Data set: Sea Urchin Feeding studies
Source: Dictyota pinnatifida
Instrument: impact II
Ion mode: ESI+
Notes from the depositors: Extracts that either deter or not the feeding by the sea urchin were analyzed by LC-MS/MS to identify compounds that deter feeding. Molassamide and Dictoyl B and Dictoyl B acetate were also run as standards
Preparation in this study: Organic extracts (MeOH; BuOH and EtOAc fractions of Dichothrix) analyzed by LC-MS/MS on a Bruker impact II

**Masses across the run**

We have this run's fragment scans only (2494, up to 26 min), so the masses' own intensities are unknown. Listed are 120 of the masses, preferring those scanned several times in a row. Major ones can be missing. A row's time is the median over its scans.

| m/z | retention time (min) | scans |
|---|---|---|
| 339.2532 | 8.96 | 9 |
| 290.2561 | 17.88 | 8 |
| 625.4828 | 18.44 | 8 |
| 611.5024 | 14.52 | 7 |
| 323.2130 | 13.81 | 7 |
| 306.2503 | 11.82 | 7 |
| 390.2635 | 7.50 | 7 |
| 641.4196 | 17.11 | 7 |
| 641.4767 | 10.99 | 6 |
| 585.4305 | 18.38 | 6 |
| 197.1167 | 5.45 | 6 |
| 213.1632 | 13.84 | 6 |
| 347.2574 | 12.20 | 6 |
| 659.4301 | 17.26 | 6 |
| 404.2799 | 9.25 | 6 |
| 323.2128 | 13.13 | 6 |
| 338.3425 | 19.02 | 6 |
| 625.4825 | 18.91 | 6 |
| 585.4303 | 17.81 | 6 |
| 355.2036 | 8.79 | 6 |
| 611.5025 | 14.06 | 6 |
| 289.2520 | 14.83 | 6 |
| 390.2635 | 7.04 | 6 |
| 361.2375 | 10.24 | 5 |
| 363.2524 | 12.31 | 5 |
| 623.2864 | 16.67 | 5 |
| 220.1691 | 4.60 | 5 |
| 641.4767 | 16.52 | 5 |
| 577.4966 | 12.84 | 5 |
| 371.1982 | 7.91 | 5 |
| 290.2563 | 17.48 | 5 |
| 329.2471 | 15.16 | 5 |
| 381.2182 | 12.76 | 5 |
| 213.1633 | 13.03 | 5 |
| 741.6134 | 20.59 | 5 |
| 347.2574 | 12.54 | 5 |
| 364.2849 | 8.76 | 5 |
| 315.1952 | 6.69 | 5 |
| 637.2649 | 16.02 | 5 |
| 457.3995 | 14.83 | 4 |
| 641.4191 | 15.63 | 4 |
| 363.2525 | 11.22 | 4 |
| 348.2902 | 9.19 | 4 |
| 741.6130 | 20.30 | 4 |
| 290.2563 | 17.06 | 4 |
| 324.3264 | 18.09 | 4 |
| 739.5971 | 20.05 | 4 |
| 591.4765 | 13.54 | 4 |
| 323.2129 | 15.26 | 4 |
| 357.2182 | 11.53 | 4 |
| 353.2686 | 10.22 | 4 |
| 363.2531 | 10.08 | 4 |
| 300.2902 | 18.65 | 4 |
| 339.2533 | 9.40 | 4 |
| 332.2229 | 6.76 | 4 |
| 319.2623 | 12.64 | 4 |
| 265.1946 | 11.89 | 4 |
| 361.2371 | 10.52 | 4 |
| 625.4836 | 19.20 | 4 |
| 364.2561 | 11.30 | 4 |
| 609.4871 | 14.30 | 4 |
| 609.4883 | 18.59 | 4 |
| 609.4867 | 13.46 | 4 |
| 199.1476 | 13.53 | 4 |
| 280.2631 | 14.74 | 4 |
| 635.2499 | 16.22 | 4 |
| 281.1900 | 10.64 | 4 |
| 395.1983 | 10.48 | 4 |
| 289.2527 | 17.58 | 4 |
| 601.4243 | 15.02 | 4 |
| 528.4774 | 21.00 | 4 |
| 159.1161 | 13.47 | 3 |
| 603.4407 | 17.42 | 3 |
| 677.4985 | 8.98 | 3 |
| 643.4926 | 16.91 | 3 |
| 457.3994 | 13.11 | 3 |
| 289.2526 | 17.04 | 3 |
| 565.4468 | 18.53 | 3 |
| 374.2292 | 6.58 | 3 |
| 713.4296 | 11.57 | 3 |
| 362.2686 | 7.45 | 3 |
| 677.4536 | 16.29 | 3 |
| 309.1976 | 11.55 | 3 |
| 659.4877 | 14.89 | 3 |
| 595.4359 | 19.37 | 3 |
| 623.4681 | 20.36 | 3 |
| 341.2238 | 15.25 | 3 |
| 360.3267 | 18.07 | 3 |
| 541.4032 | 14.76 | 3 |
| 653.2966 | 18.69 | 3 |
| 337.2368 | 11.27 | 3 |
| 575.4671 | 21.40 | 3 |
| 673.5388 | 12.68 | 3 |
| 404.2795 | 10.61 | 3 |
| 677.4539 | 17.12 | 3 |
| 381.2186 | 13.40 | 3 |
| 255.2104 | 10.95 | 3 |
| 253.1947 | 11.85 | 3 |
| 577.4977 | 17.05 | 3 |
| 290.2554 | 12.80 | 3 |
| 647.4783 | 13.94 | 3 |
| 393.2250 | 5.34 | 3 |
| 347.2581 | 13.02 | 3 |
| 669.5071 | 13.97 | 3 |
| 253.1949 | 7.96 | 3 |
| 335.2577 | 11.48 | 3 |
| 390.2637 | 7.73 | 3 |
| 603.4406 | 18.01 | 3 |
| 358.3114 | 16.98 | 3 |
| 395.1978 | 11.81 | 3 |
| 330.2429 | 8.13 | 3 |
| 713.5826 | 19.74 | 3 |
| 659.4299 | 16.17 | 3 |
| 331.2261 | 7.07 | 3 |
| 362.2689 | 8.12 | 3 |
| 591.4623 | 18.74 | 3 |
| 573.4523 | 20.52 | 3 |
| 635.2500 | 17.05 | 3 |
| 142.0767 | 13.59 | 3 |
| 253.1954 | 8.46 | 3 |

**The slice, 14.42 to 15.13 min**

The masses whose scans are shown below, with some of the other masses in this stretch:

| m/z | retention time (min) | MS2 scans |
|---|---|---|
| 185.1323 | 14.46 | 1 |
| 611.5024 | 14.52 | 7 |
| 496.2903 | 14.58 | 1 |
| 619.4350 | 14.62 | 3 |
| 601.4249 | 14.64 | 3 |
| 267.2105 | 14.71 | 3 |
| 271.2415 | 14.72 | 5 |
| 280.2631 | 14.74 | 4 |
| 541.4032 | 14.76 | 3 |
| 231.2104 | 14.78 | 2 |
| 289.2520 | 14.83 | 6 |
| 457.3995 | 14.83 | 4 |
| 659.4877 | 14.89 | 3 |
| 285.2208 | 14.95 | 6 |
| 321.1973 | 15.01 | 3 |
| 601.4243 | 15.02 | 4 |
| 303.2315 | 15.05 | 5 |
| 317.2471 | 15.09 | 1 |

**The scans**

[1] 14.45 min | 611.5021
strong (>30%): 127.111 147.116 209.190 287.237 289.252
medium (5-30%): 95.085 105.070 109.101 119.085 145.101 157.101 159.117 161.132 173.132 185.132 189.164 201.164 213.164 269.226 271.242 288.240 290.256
Candidate ion formulas, none certain: C40H67O4+ 0.81. Top candidate: [M+H]+ of C40H66O4. Under C40H67O4+: fragment formulas: 289.252 C20H33O+, 287.237 C20H31O+, 271.242 C20H31+, 269.226 C20H29+, 213.164 C16H21+, 209.190 C14H25O+, 201.164 C15H21+, 189.164 C14H21+, 161.132 C12H17+, 119.085 C9H11+, 109.101 C8H13+, 105.070 C8H9+, 95.085 C7H11+. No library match.

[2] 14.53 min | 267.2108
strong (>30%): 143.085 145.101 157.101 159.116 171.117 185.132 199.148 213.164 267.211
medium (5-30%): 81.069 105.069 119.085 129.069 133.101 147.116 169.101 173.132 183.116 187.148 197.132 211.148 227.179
The ion is C20H27+. Estimated probability 1.00.
Peaks: 267.211 = C20H27+ (precursor) | 227.179 = C17H23+ (loss of C3H4) | 213.164 = C16H21+ (loss of C4H6) | 129.069 = C10H9+ | 119.085 = C9H11+ | 105.069 = C8H9+ | 81.069 = C6H9+

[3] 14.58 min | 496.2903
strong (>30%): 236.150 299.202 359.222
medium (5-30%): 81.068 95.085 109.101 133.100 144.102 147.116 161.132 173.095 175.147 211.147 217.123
The ion is C26H42NO8+.

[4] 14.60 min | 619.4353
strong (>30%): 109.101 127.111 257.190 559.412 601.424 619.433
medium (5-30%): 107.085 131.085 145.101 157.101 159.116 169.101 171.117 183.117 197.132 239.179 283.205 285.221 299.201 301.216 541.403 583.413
The ion is C40H59O5+. Estimated probability 1.00. Class: Prenol lipids.
Peaks: 619.433 = C40H59O5+ (precursor) | 601.424 = C40H57O4+ (loss of H2O) | 583.413 = C40H55O3+ (loss of 2 H2O) | 559.412 = C38H55O3+ (loss of C2H4O2) | 541.403 = C38H53O2+ (loss of C2H6O3) | 301.216 = C20H29O2+ | 299.201 = C20H27O2+ | 285.221 = C20H29O+ | 283.205 = C20H27O+ | 257.190 = C18H25O+ | 239.179 = C18H23+ | 109.101 = C8H13+ | 107.085 = C8H11+

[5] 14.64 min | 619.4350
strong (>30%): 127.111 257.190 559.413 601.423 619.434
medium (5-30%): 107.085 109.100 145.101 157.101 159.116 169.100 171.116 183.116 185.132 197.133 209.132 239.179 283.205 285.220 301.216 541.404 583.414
The ion is C40H59O5+. Estimated probability 1.00. Class: Prenol lipids.
Peaks: 619.434 = C40H59O5+ (precursor) | 601.423 = C40H57O4+ (loss of H2O) | 583.414 = C40H55O3+ (loss of 2 H2O) | 559.413 = C38H55O3+ (loss of C2H4O2) | 541.404 = C38H53O2+ (loss of C2H6O3) | 301.216 = C20H29O2+ | 285.220 = C20H29O+ | 283.205 = C20H27O+ | 257.190 = C18H25O+ | 239.179 = C18H23+ | 209.132 = C16H17+ | 109.100 = C8H13+ | 107.085 = C8H11+

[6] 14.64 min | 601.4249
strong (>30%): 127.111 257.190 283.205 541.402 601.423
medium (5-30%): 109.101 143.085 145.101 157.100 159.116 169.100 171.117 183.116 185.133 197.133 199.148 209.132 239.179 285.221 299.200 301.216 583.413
The ion is C40H57O4+. Estimated probability 1.00.
Peaks: 601.423 = C40H57O4+ (precursor) | 583.413 = C40H55O3+ (loss of H2O) | 541.402 = C38H53O2+ (loss of C2H4O2) | 301.216 = C20H29O2+ | 299.200 = C20H27O2+ | 285.221 = C20H29O+ | 283.205 = C20H27O+ | 257.190 = C18H25O+ | 239.179 = C18H23+ | 209.132 = C16H17+ | 109.101 = C8H13+

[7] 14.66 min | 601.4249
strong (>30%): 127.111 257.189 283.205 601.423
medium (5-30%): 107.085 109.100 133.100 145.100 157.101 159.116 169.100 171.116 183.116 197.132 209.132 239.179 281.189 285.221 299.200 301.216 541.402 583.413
The ion is C40H57O4+. Estimated probability 1.00.
Peaks: 601.423 = C40H57O4+ (precursor) | 583.413 = C40H55O3+ (loss of H2O) | 541.402 = C38H53O2+ (loss of C2H4O2) | 301.216 = C20H29O2+ | 299.200 = C20H27O2+ | 285.221 = C20H29O+ | 283.205 = C20H27O+ | 281.189 = C20H25O+ | 257.189 = C18H25O+ | 239.179 = C18H23+ | 209.132 = C16H17+ | 109.100 = C8H13+ | 107.085 = C8H11+

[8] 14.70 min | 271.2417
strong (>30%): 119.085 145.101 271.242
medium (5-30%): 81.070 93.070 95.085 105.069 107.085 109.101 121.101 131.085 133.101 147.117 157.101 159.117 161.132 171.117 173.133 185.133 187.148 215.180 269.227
The ion is C20H31+. Estimated probability 1.00.
Peaks: 271.242 = C20H31+ (precursor) | 161.132 = C12H17+ | 119.085 = C9H11+ | 109.101 = C8H13+ | 107.085 = C8H11+ | 105.069 = C8H9+ | 95.085 = C7H11+ | 93.070 = C7H9+ | 81.070 = C6H9+

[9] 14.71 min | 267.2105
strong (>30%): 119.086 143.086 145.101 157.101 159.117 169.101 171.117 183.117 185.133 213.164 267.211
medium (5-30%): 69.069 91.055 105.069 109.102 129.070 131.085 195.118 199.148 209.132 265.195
The ion is C20H27+. Estimated probability 1.00.
Peaks: 267.211 = C20H27+ (precursor) | 213.164 = C16H21+ (loss of C4H6) | 209.132 = C16H17+ (loss of C4H10) | 129.070 = C10H9+ | 119.086 = C9H11+ | 105.069 = C8H9+ | 91.055 = C7H7+ | 69.069 = C5H9+

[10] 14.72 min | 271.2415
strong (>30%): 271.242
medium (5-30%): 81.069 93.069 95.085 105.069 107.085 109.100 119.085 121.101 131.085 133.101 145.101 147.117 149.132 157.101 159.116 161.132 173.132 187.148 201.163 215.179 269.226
The ion is C20H31+. Estimated probability 1.00.
Peaks: 271.242 = C20H31+ (precursor) | 215.179 = C16H23+ (loss of C4H8) | 201.163 = C15H21+ (loss of C5H10) | 161.132 = C12H17+ | 149.132 = C11H17+ | 119.085 = C9H11+ | 109.100 = C8H13+ | 107.085 = C8H11+ | 105.069 = C8H9+ | 95.085 = C7H11+ | 93.069 = C7H9+ | 81.069 = C6H9+

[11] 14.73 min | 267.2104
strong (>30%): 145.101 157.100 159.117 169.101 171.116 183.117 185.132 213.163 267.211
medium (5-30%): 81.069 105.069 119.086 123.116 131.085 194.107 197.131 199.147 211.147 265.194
The ion is C20H27+. Estimated probability 1.00.
Peaks: 267.211 = C20H27+ (precursor) | 213.163 = C16H21+ (loss of C4H6) | 123.116 = C9H15+ | 119.086 = C9H11+ | 105.069 = C8H9+ | 81.069 = C6H9+

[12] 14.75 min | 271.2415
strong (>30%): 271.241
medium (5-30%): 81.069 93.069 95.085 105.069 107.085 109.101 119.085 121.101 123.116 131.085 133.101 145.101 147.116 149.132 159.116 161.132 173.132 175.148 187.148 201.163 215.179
The ion is C20H31+. Estimated probability 1.00.
Peaks: 271.241 = C20H31+ (precursor) | 215.179 = C16H23+ (loss of C4H8) | 201.163 = C15H21+ (loss of C5H10) | 175.148 = C13H19+ (loss of C7H12) | 161.132 = C12H17+ | 149.132 = C11H17+ | 123.116 = C9H15+ | 119.085 = C9H11+ | 109.101 = C8H13+ | 107.085 = C8H11+ | 105.069 = C8H9+ | 95.085 = C7H11+ | 93.069 = C7H9+ | 81.069 = C6H9+

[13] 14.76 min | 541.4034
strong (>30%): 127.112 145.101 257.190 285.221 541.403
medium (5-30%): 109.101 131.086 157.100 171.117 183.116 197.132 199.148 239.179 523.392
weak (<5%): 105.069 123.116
Precursor ion composition C38H53O2+; no structure assigned.
Peaks: 541.403 = C38H53O2+ (precursor) | 523.392 = C38H51O+ (loss of H2O) | 285.221 = C20H29O+ | 257.190 = C18H25O+ | 239.179 = C18H23+ | 123.116 = C9H15+ | 109.101 = C8H13+ | 105.069 = C8H9+

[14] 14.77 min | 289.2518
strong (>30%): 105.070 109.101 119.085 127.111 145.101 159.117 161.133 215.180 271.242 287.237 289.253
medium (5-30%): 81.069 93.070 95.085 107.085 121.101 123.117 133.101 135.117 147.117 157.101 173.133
The ion is C20H33O+. Estimated probability 1.00.
Peaks: 289.253 = C20H33O+ (precursor) | 271.242 = C20H31+ (loss of H2O) | 215.180 = C16H23+ (loss of C4H10O) | 161.133 = C12H17+ | 135.117 = C10H15+ | 123.117 = C9H15+ | 119.085 = C9H11+ | 109.101 = C8H13+ | 107.085 = C8H11+ | 105.070 = C8H9+ | 95.085 = C7H11+ | 93.070 = C7H9+ | 81.069 = C6H9+

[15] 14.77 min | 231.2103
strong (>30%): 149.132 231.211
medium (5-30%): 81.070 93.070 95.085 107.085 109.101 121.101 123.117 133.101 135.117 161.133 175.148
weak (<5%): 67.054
The ion is C17H27+. Estimated probability 1.00.
Peaks: 231.211 = C17H27+ (precursor) | 175.148 = C13H19+ (loss of C4H8) | 161.133 = C12H17+ (loss of C5H10) | 149.132 = C11H17+ (loss of C6H10) | 135.117 = C10H15+ (loss of C7H12) | 123.117 = C9H15+ | 109.101 = C8H13+ | 107.085 = C8H11+ | 95.085 = C7H11+ | 93.070 = C7H9+ | 81.070 = C6H9+ | 67.054 = C5H7+

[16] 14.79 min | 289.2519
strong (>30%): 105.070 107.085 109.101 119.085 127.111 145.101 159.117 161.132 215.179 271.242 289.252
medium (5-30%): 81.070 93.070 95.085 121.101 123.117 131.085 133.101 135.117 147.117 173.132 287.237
The ion is C20H33O+. Estimated probability 1.00.
Peaks: 289.252 = C20H33O+ (precursor) | 271.242 = C20H31+ (loss of H2O) | 215.179 = C16H23+ (loss of C4H10O) | 161.132 = C12H17+ | 135.117 = C10H15+ | 123.117 = C9H15+ | 119.085 = C9H11+ | 109.101 = C8H13+ | 107.085 = C8H11+ | 105.070 = C8H9+ | 95.085 = C7H11+ | 93.070 = C7H9+ | 81.070 = C6H9+

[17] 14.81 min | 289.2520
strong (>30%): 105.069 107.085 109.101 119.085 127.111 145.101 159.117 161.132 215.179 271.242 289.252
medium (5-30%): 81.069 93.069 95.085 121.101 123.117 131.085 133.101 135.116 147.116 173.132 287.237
The ion is C20H33O+. Estimated probability 1.00.
Peaks: 289.252 = C20H33O+ (precursor) | 271.242 = C20H31+ (loss of H2O) | 215.179 = C16H23+ (loss of C4H10O) | 161.132 = C12H17+ | 135.116 = C10H15+ | 123.117 = C9H15+ | 119.085 = C9H11+ | 109.101 = C8H13+ | 107.085 = C8H11+ | 105.069 = C8H9+ | 95.085 = C7H11+ | 93.069 = C7H9+ | 81.069 = C6H9+

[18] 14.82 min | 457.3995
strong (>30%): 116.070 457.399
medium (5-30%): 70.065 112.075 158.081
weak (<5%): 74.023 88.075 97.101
Candidate ion formulas, none certain: C26H53N2O4+ 0.78. Top candidate: [M+H]+ of C26H52N2O4. Under C26H53N2O4+: assigned product ions: 158.081 C7H12NO3+, 116.070 C5H10NO2+, 112.075 C6H10NO+, 97.101 C7H13+, 88.075 C4H10NO+, 74.023 C2H4NO2+, 70.065 C4H8N+. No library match.

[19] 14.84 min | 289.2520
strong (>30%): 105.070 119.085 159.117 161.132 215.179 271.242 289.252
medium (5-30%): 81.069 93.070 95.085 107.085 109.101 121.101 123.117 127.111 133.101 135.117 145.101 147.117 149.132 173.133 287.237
The ion is C20H33O+. Estimated probability 0.99.
Peaks: 289.252 = C20H33O+ (precursor) | 271.242 = C20H31+ (loss of H2O) | 215.179 = C16H23+ (loss of C4H10O) | 161.132 = C12H17+ | 149.132 = C11H17+ | 135.117 = C10H15+ | 123.117 = C9H15+ | 119.085 = C9H11+ | 109.101 = C8H13+ | 107.085 = C8H11+ | 105.070 = C8H9+ | 95.085 = C7H11+ | 93.070 = C7H9+ | 81.069 = C6H9+

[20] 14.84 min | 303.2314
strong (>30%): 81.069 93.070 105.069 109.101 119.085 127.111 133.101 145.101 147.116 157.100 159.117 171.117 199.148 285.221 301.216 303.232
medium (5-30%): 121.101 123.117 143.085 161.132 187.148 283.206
The ion is C20H31O2+. Estimated probability 1.00.
Peaks: 303.232 = C20H31O2+ (precursor) | 285.221 = C20H29O+ (loss of H2O) | 161.132 = C12H17+ | 123.117 = C9H15+ | 119.085 = C9H11+ | 109.101 = C8H13+ | 105.069 = C8H9+ | 93.070 = C7H9+ | 81.069 = C6H9+

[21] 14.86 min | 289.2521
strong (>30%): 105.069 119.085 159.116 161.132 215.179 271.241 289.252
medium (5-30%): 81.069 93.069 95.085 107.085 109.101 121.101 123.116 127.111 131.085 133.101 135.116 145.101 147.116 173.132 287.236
The ion is C20H33O+. Estimated probability 1.00.
Peaks: 289.252 = C20H33O+ (precursor) | 271.241 = C20H31+ (loss of H2O) | 215.179 = C16H23+ (loss of C4H10O) | 161.132 = C12H17+ | 135.116 = C10H15+ | 123.116 = C9H15+ | 119.085 = C9H11+ | 109.101 = C8H13+ | 107.085 = C8H11+ | 105.069 = C8H9+ | 95.085 = C7H11+ | 93.069 = C7H9+ | 81.069 = C6H9+

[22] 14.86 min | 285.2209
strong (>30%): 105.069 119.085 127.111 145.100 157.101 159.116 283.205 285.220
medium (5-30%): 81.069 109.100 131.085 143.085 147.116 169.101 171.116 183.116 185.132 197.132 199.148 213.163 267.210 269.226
The ion is C20H29O+. Estimated probability 1.00.
Peaks: 285.220 = C20H29O+ (precursor) | 267.210 = C20H27+ (loss of H2O) | 213.163 = C16H21+ (loss of C4H8O) | 119.085 = C9H11+ | 109.100 = C8H13+ | 105.069 = C8H9+ | 81.069 = C6H9+

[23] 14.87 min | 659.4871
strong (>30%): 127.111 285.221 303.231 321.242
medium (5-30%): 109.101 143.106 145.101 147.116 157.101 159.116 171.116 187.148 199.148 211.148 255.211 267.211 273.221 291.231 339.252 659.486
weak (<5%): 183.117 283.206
Candidate ion formulas, none certain: C40H67O7+ 0.83. Top candidate: [M+H]+ of C40H66O7. Under C40H67O7+: peaks explained: 339.252 C20H35O4+, 321.242 C20H33O3+, 303.231 C20H31O2+, 291.231 C19H31O2+, 285.221 C20H29O+, 283.206 C20H27O+, 273.221 C19H29O+, 267.211 C20H27+, 255.211 C19H27+, 143.106 C8H15O2+, 109.101 C8H13+. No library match.

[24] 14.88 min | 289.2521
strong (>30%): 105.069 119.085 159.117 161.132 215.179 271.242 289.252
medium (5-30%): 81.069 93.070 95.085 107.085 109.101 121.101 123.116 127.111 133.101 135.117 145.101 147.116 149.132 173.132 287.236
The ion is C20H33O+. Estimated probability 1.00.
Peaks: 289.252 = C20H33O+ (precursor) | 271.242 = C20H31+ (loss of H2O) | 215.179 = C16H23+ (loss of C4H10O) | 161.132 = C12H17+ | 149.132 = C11H17+ | 135.117 = C10H15+ | 123.116 = C9H15+ | 119.085 = C9H11+ | 109.101 = C8H13+ | 107.085 = C8H11+ | 105.069 = C8H9+ | 95.085 = C7H11+ | 93.070 = C7H9+ | 81.069 = C6H9+

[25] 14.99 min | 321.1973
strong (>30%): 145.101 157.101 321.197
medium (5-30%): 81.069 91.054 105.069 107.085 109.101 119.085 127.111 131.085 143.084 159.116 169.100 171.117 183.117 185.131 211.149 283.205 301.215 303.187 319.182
Fragments with one fitting formula: 119.085 C9H11+, 109.101 C8H13+, 107.085 C8H11+, 105.069 C8H9+, 91.054 C7H7+, 81.069 C6H9+. Candidate ion formulas, none certain: C19H30O2P+ 0.24; C20H30ClO+ 0.11. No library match.

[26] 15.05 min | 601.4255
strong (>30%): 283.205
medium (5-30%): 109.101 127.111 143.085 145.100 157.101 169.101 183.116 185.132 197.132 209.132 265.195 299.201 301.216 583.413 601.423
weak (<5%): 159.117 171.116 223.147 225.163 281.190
The ion is C40H57O4+. Estimated probability 1.00.
Peaks: 601.423 = C40H57O4+ (precursor) | 583.413 = C40H55O3+ (loss of H2O) | 301.216 = C20H29O2+ | 299.201 = C20H27O2+ | 283.205 = C20H27O+ | 281.190 = C20H25O+ | 265.195 = C20H25+ | 225.163 = C17H21+ | 223.147 = C17H19+ | 209.132 = C16H17+ | 109.101 = C8H13+

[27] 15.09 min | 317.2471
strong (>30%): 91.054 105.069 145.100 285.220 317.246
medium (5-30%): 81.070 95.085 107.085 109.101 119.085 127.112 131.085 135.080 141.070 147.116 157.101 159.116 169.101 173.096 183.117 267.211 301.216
The ion is C21H33O2+. Estimated probability 1.00.
Peaks: 317.246 = C21H33O2+ (precursor) | 301.216 = C20H29O2+ (loss of CH4) | 285.220 = C20H29O+ (loss of CH4O) | 267.211 = C20H27+ | 173.096 = C12H13O+ | 141.070 = C11H9+ | 135.080 = C9H11O+ | 119.085 = C9H11+ | 109.101 = C8H13+ | 107.085 = C8H11+ | 105.069 = C8H9+ | 95.085 = C7H11+ | 91.054 = C7H7+ | 81.070 = C6H9+

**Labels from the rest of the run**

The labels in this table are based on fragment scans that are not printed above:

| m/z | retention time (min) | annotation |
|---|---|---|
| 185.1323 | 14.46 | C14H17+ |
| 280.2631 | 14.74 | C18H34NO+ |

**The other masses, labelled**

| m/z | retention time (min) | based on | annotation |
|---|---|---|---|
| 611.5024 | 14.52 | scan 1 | not assigned |
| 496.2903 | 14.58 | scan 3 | probably C26H42NO8+ |
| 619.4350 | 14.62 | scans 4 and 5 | C40H59O5+ |
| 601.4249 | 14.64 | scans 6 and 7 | C40H57O4+ |
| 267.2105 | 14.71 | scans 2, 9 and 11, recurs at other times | C20H27+ (perhaps background, or a peak's tail) |
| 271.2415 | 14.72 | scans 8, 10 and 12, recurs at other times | C20H31+ (perhaps background, or a peak's tail) |
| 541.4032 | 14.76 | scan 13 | C38H53O2+ |
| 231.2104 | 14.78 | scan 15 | C17H27+ |
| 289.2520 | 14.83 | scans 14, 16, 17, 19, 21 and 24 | C20H33O+ |
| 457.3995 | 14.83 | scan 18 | not assigned |
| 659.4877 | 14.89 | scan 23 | not assigned |
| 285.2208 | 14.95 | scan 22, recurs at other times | C20H29O+ (perhaps background, or a peak's tail) |
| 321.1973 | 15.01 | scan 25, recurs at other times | not assigned (perhaps background, or a peak's tail) |
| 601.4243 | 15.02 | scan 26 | C40H57O4+ |
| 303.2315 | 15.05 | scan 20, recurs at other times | C20H31O2+ (perhaps background, or a peak's tail) |
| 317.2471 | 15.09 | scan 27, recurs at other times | C21H33O2+ (perhaps background, or a peak's tail) |